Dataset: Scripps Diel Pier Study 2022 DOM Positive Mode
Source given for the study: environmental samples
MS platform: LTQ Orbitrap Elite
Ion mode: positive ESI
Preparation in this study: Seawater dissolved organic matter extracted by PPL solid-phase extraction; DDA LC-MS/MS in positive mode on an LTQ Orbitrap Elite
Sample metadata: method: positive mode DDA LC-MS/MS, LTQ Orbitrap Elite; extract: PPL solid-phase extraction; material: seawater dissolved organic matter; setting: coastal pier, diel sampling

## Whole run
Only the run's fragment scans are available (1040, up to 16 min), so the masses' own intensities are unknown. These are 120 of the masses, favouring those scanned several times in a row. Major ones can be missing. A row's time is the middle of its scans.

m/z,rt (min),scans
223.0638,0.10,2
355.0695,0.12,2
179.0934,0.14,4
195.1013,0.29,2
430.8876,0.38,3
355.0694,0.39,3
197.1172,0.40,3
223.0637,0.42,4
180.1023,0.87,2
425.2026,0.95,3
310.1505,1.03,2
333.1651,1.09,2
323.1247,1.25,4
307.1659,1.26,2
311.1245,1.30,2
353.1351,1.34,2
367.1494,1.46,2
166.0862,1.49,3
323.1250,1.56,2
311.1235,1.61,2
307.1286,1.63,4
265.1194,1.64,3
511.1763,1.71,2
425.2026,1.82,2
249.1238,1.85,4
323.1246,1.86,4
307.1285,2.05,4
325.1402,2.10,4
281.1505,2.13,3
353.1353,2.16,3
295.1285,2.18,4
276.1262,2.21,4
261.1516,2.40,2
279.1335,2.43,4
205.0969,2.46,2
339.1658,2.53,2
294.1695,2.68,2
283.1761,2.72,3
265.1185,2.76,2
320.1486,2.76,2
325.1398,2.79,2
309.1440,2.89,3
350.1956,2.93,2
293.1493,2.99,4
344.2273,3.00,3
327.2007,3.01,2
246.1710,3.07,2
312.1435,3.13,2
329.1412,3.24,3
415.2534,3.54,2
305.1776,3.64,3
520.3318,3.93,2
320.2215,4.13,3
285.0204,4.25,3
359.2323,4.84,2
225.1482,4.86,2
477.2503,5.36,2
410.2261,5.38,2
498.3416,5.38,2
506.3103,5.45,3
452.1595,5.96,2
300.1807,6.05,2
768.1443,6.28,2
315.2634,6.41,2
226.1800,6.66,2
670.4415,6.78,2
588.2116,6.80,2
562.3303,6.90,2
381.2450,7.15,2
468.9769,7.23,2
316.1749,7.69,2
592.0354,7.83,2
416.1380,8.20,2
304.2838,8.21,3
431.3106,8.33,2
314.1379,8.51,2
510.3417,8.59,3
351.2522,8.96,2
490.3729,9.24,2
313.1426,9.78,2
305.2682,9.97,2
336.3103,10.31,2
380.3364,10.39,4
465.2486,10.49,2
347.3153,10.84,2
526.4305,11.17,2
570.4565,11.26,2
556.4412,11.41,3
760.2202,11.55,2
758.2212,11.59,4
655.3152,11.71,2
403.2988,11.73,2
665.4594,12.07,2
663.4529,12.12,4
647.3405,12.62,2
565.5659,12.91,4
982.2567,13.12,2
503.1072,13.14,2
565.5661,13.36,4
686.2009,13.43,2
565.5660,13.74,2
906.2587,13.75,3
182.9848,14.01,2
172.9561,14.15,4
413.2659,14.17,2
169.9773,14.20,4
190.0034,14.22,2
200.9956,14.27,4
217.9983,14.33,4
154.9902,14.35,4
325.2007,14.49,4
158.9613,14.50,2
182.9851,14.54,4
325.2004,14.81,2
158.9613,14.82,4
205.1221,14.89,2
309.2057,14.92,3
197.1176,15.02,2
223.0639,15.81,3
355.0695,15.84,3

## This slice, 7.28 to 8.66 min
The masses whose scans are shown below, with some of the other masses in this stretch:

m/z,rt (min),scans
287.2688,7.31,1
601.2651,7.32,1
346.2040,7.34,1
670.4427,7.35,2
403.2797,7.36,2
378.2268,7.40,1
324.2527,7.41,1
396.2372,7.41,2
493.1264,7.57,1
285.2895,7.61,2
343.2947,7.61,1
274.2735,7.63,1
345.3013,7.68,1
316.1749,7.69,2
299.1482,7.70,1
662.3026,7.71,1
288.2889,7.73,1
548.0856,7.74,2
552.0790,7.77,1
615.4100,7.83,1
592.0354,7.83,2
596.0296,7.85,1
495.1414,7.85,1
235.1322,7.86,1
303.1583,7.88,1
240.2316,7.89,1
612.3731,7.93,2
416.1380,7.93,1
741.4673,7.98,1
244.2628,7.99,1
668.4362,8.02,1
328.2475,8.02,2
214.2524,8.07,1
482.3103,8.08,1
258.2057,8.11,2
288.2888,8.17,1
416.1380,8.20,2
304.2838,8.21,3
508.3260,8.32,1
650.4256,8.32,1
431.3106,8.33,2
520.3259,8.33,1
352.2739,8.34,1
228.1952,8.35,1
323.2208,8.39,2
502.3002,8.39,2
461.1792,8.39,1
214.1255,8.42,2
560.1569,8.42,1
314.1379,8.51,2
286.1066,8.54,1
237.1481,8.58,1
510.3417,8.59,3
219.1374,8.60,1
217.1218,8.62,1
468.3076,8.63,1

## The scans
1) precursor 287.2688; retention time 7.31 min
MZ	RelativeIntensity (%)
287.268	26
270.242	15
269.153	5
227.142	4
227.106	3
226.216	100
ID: Ion formula probably C16H35N2O2+. This ion alone may not settle the call.
Assigned peaks:
226.216 C14H28NO+ (loss of C2H7NO)
270.242 C16H32NO2+ (loss of NH3)
287.268 precursor

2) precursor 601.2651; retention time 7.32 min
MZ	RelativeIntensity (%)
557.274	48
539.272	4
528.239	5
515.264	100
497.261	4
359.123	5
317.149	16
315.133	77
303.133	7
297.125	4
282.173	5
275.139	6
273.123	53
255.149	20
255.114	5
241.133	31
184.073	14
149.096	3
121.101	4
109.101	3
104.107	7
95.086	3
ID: Likely formula C33H36N4O7 ([M+H]+, ion C33H37N4O7+). Likely class: Tetrapyrroles and derivatives.
Assigned peaks:
104.107 C5H14NO+
121.101 C9H13+
241.133 C15H17N2O+
255.149 C16H19N2O+
273.123 C15H17N2O3+
303.133 C16H19N2O4+
315.133 C17H19N2O4+
317.149 C17H21N2O4+
359.123 C18H19N2O6+
515.264 C30H35N4O4+ (loss of C3H2O3)
557.274 C32H37N4O5+ (loss of CO2)

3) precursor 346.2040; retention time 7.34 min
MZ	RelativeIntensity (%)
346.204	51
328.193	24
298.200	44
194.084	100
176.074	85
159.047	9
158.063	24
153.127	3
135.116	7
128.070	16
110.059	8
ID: Ion formula probably C17H32NO4S+.
Assigned peaks:
110.059 C6H8NO+
128.070 C6H10NO2+
135.116 C10H15+
158.063 C7H12NOS+ (loss of C10H20O3)
159.047 C7H11O2S+ (loss of C10H21NO2)
176.074 C7H14NO2S+ (loss of C10H18O2)
194.084 C7H16NO3S+ (loss of C10H16O)
298.200 C16H28NO4+ (loss of CH4S)
328.193 C17H30NO3S+ (loss of H2O)
346.204 precursor

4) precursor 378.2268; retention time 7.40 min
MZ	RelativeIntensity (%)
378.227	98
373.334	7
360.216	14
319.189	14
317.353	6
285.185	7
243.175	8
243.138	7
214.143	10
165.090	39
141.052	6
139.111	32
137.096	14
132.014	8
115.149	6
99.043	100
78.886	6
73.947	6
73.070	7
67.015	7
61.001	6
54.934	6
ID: Ion formula C21H32NO5+; adduct and structure open.
Assigned peaks:
99.043 C5H7O2+
137.096 C9H13O+
139.111 C9H15O+
165.090 C10H13O2+
214.143 C11H20NO3+ (loss of C10H12O2)
319.189 C19H27O4+ (loss of C2H5NO)
360.216 C21H30NO4+ (loss of H2O)
378.227 precursor

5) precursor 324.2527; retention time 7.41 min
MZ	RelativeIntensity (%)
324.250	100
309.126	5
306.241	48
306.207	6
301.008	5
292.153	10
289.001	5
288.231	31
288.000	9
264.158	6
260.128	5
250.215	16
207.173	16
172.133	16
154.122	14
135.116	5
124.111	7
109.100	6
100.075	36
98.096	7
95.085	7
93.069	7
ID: Ion formula C19H34NO3+; adduct and structure open.
Assigned peaks:
93.069 C7H9+
95.085 C7H11+
98.096 C6H12N+
100.075 C5H10NO+
109.100 C8H13+
124.111 C8H14N+
135.116 C10H15+ (loss of C9H19NO3)
154.122 C9H16NO+ (loss of C10H18O2)
172.133 C9H18NO2+ (loss of C10H16O)
207.173 C14H23O+ (loss of C5H11NO2)
250.215 C16H28NO+ (loss of C3H6O2)
288.231 C19H30NO+ (loss of 2 H2O)
306.241 C19H32NO2+ (loss of H2O)
324.250 precursor

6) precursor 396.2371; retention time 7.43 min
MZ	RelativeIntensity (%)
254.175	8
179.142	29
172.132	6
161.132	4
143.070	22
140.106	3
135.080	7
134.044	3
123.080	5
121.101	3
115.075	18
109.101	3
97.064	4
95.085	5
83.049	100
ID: Ion formula probably C21H34NO6+.
Assigned peaks:
83.049 C5H7O+
95.085 C7H11+
115.075 C6H11O2+
123.080 C8H11O+
135.080 C9H11O+
143.070 C7H11O3+
172.132 C9H18NO2+
179.142 C12H19O+
254.175 C14H24NO3+ (loss of C7H10O3)

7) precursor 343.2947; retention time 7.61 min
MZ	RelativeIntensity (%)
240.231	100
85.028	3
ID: Ion formula C19H39N2O3+; adduct and structure open. Likely class: Carboxylic acids and derivatives.
Assigned peaks:
240.231 C15H30NO+ (loss of C4H9NO2)

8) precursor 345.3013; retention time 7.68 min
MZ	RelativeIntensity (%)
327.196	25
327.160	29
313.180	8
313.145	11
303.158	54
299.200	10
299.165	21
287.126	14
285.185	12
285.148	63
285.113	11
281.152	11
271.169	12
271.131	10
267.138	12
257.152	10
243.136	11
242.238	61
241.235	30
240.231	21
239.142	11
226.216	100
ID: No confident formula. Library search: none.

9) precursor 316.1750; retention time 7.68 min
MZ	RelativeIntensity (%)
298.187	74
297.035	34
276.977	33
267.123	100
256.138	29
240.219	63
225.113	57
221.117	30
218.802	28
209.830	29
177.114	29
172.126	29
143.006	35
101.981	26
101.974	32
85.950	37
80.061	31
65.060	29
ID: Ion formula C15H26NO6+; adduct and structure open. This ion alone may not settle the call.

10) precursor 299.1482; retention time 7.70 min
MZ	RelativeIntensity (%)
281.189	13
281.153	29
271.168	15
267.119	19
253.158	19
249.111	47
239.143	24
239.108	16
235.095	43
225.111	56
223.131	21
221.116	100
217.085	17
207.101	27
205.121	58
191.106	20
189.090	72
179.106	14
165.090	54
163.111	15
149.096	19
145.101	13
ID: Likely formula C15H22O6 ([M+H]+, ion C15H23O6+).
Assigned peaks:
145.101 C11H13+ (loss of C4H10O6)
149.096 C10H13O+ (loss of C5H10O5)
163.111 C11H15O+ (loss of C4H8O5)
165.090 C10H13O2+ (loss of C5H10O4)
179.106 C11H15O2+ (loss of C4H8O4)
189.090 C12H13O2+
191.106 C12H15O2+ (loss of C3H8O4)
205.121 C13H17O2+ (loss of C2H6O4)
207.101 C12H15O3+ (loss of C3H8O3)
217.085 C13H13O3+
221.116 C13H17O3+ (loss of C2H6O3)
223.131 C13H19O3+ (loss of C2H4O3)
225.111 C12H17O4+ (loss of C3H6O2)
235.095 C13H15O4+
249.111 C14H17O4+

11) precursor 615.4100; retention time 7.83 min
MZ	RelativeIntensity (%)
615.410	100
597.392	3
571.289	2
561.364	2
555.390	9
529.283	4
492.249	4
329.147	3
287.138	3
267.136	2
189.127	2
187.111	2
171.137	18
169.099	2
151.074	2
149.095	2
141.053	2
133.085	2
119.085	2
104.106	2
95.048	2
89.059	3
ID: By mass alone: 171.137 C10H19O2+, 119.085 C9H11+, 104.106 C5H14NO+, 95.048 C6H7O+, 89.059 C4H9O2+. No confident formula. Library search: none.

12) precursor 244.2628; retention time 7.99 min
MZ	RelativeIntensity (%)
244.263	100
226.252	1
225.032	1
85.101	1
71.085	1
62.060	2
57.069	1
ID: Likely formula C15H33NO ([M+H]+, ion C15H34NO+).
Assigned peaks:
57.069 C4H9+ (loss of C11H25NO)
62.060 C2H8NO+ (loss of C13H26)
71.085 C5H11+ (loss of C10H23NO)
85.101 C6H13+ (loss of C9H21NO)
226.252 C15H32N+ (loss of H2O)
244.263 precursor
Structure candidates for C15H33NO [M+H]+, most likely first:
2-(tridecan-2-ylamino)ethanol, CCCCCCCCCCCC(C)NCCO: 0.15
none of these: 0.85

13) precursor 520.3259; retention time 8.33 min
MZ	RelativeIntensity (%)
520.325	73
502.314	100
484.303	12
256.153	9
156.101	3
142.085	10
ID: Ion formula probably C29H46NO7+.
Assigned peaks:
142.085 C7H12NO2+
256.153 C13H22NO4+
484.303 C29H42NO5+ (loss of 2 H2O)
502.314 C29H44NO6+ (loss of H2O)
520.325 precursor

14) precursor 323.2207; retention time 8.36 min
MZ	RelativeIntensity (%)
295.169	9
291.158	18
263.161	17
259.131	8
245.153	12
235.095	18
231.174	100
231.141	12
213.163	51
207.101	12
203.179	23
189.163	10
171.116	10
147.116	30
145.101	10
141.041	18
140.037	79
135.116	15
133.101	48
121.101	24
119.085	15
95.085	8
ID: Ion formula probably C19H31O4+. This scan alone may not settle the call.
Assigned peaks:
95.085 C7H11+
119.085 C9H11+
121.101 C9H13+
133.101 C10H13+ (loss of C9H18O4)
135.116 C10H15+ (loss of C9H16O4)
145.101 C11H13+ (loss of C8H18O4)
147.116 C11H15+ (loss of C8H16O4)
171.116 C13H15+
189.163 C14H21+ (loss of C5H10O4)
203.179 C15H23+ (loss of C4H8O4)
207.101 C12H15O3+ (loss of C7H16O)
213.163 C16H21+
231.174 C16H23O+ (loss of C3H8O3)
245.153 C16H21O2+

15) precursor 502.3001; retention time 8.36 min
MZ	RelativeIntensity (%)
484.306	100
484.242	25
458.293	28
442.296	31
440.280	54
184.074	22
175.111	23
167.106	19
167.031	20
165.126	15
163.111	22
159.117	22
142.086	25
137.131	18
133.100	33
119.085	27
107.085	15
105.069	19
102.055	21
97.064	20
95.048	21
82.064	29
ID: By mass alone: 165.126 C11H17O+, 163.111 C11H15O+, 142.086 C7H12NO2+, 137.131 C10H17+, 133.100 C10H13+, 119.085 C9H11+, 107.085 C8H11+, 105.069 C8H9+, 102.055 C4H8NO2+, 97.064 C6H9O+, 95.048 C6H7O+, 82.064 C5H8N+. No confident formula. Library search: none.

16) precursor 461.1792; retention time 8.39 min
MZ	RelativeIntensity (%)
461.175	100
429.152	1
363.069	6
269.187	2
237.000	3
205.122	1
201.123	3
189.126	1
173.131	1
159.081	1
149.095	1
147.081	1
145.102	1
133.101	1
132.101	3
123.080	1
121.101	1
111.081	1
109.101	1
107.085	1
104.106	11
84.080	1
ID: By mass alone: 149.095 C10H13O+, 132.101 C6H14NO2+, 123.080 C8H11O+, 121.101 C9H13+, 109.101 C8H13+, 107.085 C8H11+, 104.106 C5H14NO+, 84.080 C5H10N+. Often a marker: 104.106 (choline); isomers are possible. No confident formula. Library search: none.

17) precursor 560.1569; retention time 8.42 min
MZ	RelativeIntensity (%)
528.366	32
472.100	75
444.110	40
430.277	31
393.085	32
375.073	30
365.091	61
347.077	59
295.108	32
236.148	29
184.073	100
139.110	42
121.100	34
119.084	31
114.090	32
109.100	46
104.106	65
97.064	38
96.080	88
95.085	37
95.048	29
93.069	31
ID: By mass alone: 114.090 C6H12NO+, 109.100 C8H13+, 104.106 C5H14NO+, 97.064 C6H9O+, 96.080 C6H10N+, 95.085 C7H11+, 93.069 C7H9+. Often a marker: 104.106 (choline); isomers are possible. No confident formula. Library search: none.

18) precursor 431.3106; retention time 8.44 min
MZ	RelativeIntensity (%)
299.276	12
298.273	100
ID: Likely formula C22H42N2O6 ([M+H]+, ion C22H43N2O6+). Likely class: Carboxylic acids and derivatives.
Assigned peaks:
298.273 C18H36NO2+ (loss of C4H7NO4)
Structure candidates for C22H42N2O6 [M+H]+, most likely first:
CCCCCCCCCCCCCC(=O)N(CCO)CCN(CC(=O)O)CC(=O)O: 0.46
CCCCCCCCCCCCCCN(CCN(CC(=O)O)CC(=O)O)CC(=O)O: 0.08
none of these: 0.46

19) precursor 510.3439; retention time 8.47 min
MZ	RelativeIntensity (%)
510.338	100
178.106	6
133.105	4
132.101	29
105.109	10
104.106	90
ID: Likely LDGCC 18:4, CCC=CCC=CCC=CCC=CCCCCC(=O)OCC(O)COC(OCC[N+](C)(C)C)C(=O)[O-] or a close isomer (C28H47NO7, [M+H]+). Likely class: Fatty Acyls.
Assigned peaks:
104.106 C5H14NO+
132.101 C6H14NO2+
178.106 C7H16NO4+
510.338 precursor

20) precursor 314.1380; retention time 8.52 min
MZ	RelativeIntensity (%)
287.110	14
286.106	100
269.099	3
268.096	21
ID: Likely Coumarin 314, CCOC(=O)c1cc2cc3c4c(c2oc1=O)CCCN4CCC3 (C18H19NO4, [M+H]+). Likely class: Coumarins and derivatives.
Assigned peaks:
268.096 C16H14NO3+ (loss of C2H6O)
286.106 C16H16NO4+ (loss of C2H4)
Structure candidates for C18H19NO4 [M+H]+, most likely first:
Coumarin 314, CCOC(=O)c1cc2cc3c4c(c2oc1=O)CCCN4CCC3: 0.86
none of these: 0.14

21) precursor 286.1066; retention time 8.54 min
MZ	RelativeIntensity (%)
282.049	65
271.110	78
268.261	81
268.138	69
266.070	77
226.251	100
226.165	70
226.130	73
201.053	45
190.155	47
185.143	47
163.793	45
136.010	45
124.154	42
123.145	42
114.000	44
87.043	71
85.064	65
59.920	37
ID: Ion formula C16H16NO4+; adduct and structure open. This scan alone may not settle the call.

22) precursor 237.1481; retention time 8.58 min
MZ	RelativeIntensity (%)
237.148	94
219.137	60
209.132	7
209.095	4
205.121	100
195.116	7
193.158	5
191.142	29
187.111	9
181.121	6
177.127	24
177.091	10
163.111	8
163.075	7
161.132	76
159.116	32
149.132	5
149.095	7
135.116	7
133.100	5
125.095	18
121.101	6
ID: Ion formula C14H21O3+; adduct and structure open.
Assigned peaks:
121.101 C9H13+ (loss of C5H8O3)
125.095 C8H13O+ (loss of C6H8O2)
133.100 C10H13+ (loss of C4H8O3)
135.116 C10H15+ (loss of C4H6O3)
149.095 C10H13O+ (loss of C4H8O2)
149.132 C11H17+ (loss of C3H4O3)
159.116 C12H15+ (loss of C2H6O3)
161.132 C12H17+ (loss of C2H4O3)
163.075 C10H11O2+ (loss of C4H10O)
163.111 C11H15O+ (loss of C3H6O2)
177.091 C11H13O2+ (loss of C3H8O)
177.127 C12H17O+ (loss of C2H4O2)
181.121 C11H17O2+ (loss of C3H4O)
187.111 C13H15O+
191.142 C13H19O+ (loss of CH2O2)
193.158 C13H21O+ (loss of CO2)
205.121 C13H17O2+ (loss of CH4O)
219.137 C14H19O2+ (loss of H2O)
237.148 precursor

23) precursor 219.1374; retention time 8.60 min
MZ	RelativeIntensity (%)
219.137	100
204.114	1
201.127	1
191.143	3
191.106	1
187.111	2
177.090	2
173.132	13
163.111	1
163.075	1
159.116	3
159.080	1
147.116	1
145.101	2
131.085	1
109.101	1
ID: Ion formula C14H19O2+; adduct and structure open.
Assigned peaks:
109.101 C8H13+ (loss of C6H6O2)
131.085 C10H11+ (loss of C4H8O2)
145.101 C11H13+ (loss of C3H6O2)
147.116 C11H15+ (loss of C3H4O2)
159.080 C11H11O+ (loss of C3H8O)
159.116 C12H15+ (loss of C2H4O2)
163.075 C10H11O2+ (loss of C4H8)
173.132 C13H17+ (loss of CH2O2)
177.090 C11H13O2+ (loss of C3H6)
187.111 C13H15O+ (loss of CH4O)
191.106 C12H15O2+ (loss of C2H4)
191.143 C13H19O+ (loss of CO)
201.127 C14H17O+ (loss of H2O)
219.137 precursor

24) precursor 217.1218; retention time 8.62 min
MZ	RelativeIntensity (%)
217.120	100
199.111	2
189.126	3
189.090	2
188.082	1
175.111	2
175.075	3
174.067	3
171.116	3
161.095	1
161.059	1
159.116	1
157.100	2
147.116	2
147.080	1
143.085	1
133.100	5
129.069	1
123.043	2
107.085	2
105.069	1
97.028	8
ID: Ion formula C14H17O2+; adduct and structure open.
Assigned peaks:
97.028 C5H5O2+ (loss of C9H12)
105.069 C8H9+ (loss of C6H8O2)
107.085 C8H11+ (loss of C6H6O2)
123.043 C7H7O2+ (loss of C7H10)
129.069 C10H9+ (loss of C4H8O2)
133.100 C10H13+ (loss of C4H4O2)
143.085 C11H11+ (loss of C3H6O2)
147.080 C10H11O+ (loss of C4H6O)
147.116 C11H15+ (loss of C3H2O2)
157.100 C12H13+ (loss of C2H4O2)
159.116 C12H15+ (loss of C2H2O2)
161.059 C10H9O2+ (loss of C4H8)
161.095 C11H13O+ (loss of C3H4O)
171.116 C13H15+ (loss of CH2O2)
174.067 C11H10O2+•
175.075 C11H11O2+ (loss of C3H6)
175.111 C12H15O+ (loss of C2H2O)
188.082 C12H12O2+•
189.090 C12H13O2+ (loss of C2H4)
189.126 C13H17O+ (loss of CO)
199.111 C14H15O+ (loss of H2O)
217.120 precursor

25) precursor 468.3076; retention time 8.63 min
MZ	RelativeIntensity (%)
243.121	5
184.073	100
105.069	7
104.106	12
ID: Fragments are those of a lysophosphatidylcholine. Mass fits LPC 14:0, C22H46NO7P, as [M+H]+.
Assigned peaks:
104.106 C5H14NO+
105.069 C8H9+
184.073 C5H15NO4P+

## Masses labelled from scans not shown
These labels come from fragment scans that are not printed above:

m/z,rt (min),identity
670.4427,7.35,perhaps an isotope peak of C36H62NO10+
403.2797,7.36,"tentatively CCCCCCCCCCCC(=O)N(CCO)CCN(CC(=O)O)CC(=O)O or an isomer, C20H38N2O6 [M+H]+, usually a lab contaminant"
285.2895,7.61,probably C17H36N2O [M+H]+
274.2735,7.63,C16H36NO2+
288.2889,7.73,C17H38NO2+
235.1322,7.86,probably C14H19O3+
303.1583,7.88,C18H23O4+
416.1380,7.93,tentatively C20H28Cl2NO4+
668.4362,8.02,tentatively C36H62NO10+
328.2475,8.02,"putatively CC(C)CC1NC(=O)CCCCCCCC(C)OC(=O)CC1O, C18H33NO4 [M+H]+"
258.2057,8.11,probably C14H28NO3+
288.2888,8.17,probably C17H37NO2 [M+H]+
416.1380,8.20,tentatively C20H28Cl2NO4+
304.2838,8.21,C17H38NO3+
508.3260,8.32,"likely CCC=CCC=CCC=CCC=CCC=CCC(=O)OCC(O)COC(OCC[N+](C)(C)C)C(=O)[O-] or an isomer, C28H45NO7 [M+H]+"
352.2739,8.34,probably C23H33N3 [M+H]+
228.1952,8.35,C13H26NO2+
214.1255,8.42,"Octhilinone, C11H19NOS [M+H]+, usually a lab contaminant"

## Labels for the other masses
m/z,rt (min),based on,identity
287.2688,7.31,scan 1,tentatively C16H35N2O2+
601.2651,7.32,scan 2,probably C33H36N4O7 [M+H]+
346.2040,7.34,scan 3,tentatively C17H32NO4S+
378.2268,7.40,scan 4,C21H32NO5+
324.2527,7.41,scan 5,C19H34NO3+
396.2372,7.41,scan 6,tentatively C21H34NO6+
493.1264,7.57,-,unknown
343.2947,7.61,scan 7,C19H39N2O3+
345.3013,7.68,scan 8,unknown
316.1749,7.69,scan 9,probably C15H26NO6+
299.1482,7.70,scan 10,probably C15H22O6 [M+H]+
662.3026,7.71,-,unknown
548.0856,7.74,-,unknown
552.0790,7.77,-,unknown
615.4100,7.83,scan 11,unknown
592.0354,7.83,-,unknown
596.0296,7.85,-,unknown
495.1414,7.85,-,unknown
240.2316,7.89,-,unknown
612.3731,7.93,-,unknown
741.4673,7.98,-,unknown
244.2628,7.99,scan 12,probably C15H33NO [M+H]+
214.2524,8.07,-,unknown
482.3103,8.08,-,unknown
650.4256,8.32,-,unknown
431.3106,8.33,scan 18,probably C22H42N2O6 [M+H]+
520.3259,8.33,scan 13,tentatively C29H46NO7+
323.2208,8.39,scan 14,tentatively C19H31O4+
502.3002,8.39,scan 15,unknown
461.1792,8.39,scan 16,unknown
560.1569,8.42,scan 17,unknown
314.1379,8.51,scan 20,"likely Coumarin 314, C18H19NO4 [M+H]+, usually a lab contaminant"
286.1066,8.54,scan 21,probably C16H16NO4+
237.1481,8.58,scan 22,C14H21O3+
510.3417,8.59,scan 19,"likely LDGCC 18:4 or an isomer, C28H47NO7 [M+H]+"
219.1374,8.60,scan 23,C14H19O2+
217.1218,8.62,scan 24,C14H17O2+
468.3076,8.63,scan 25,"LPC 14:0, C22H46NO7P [M+H]+"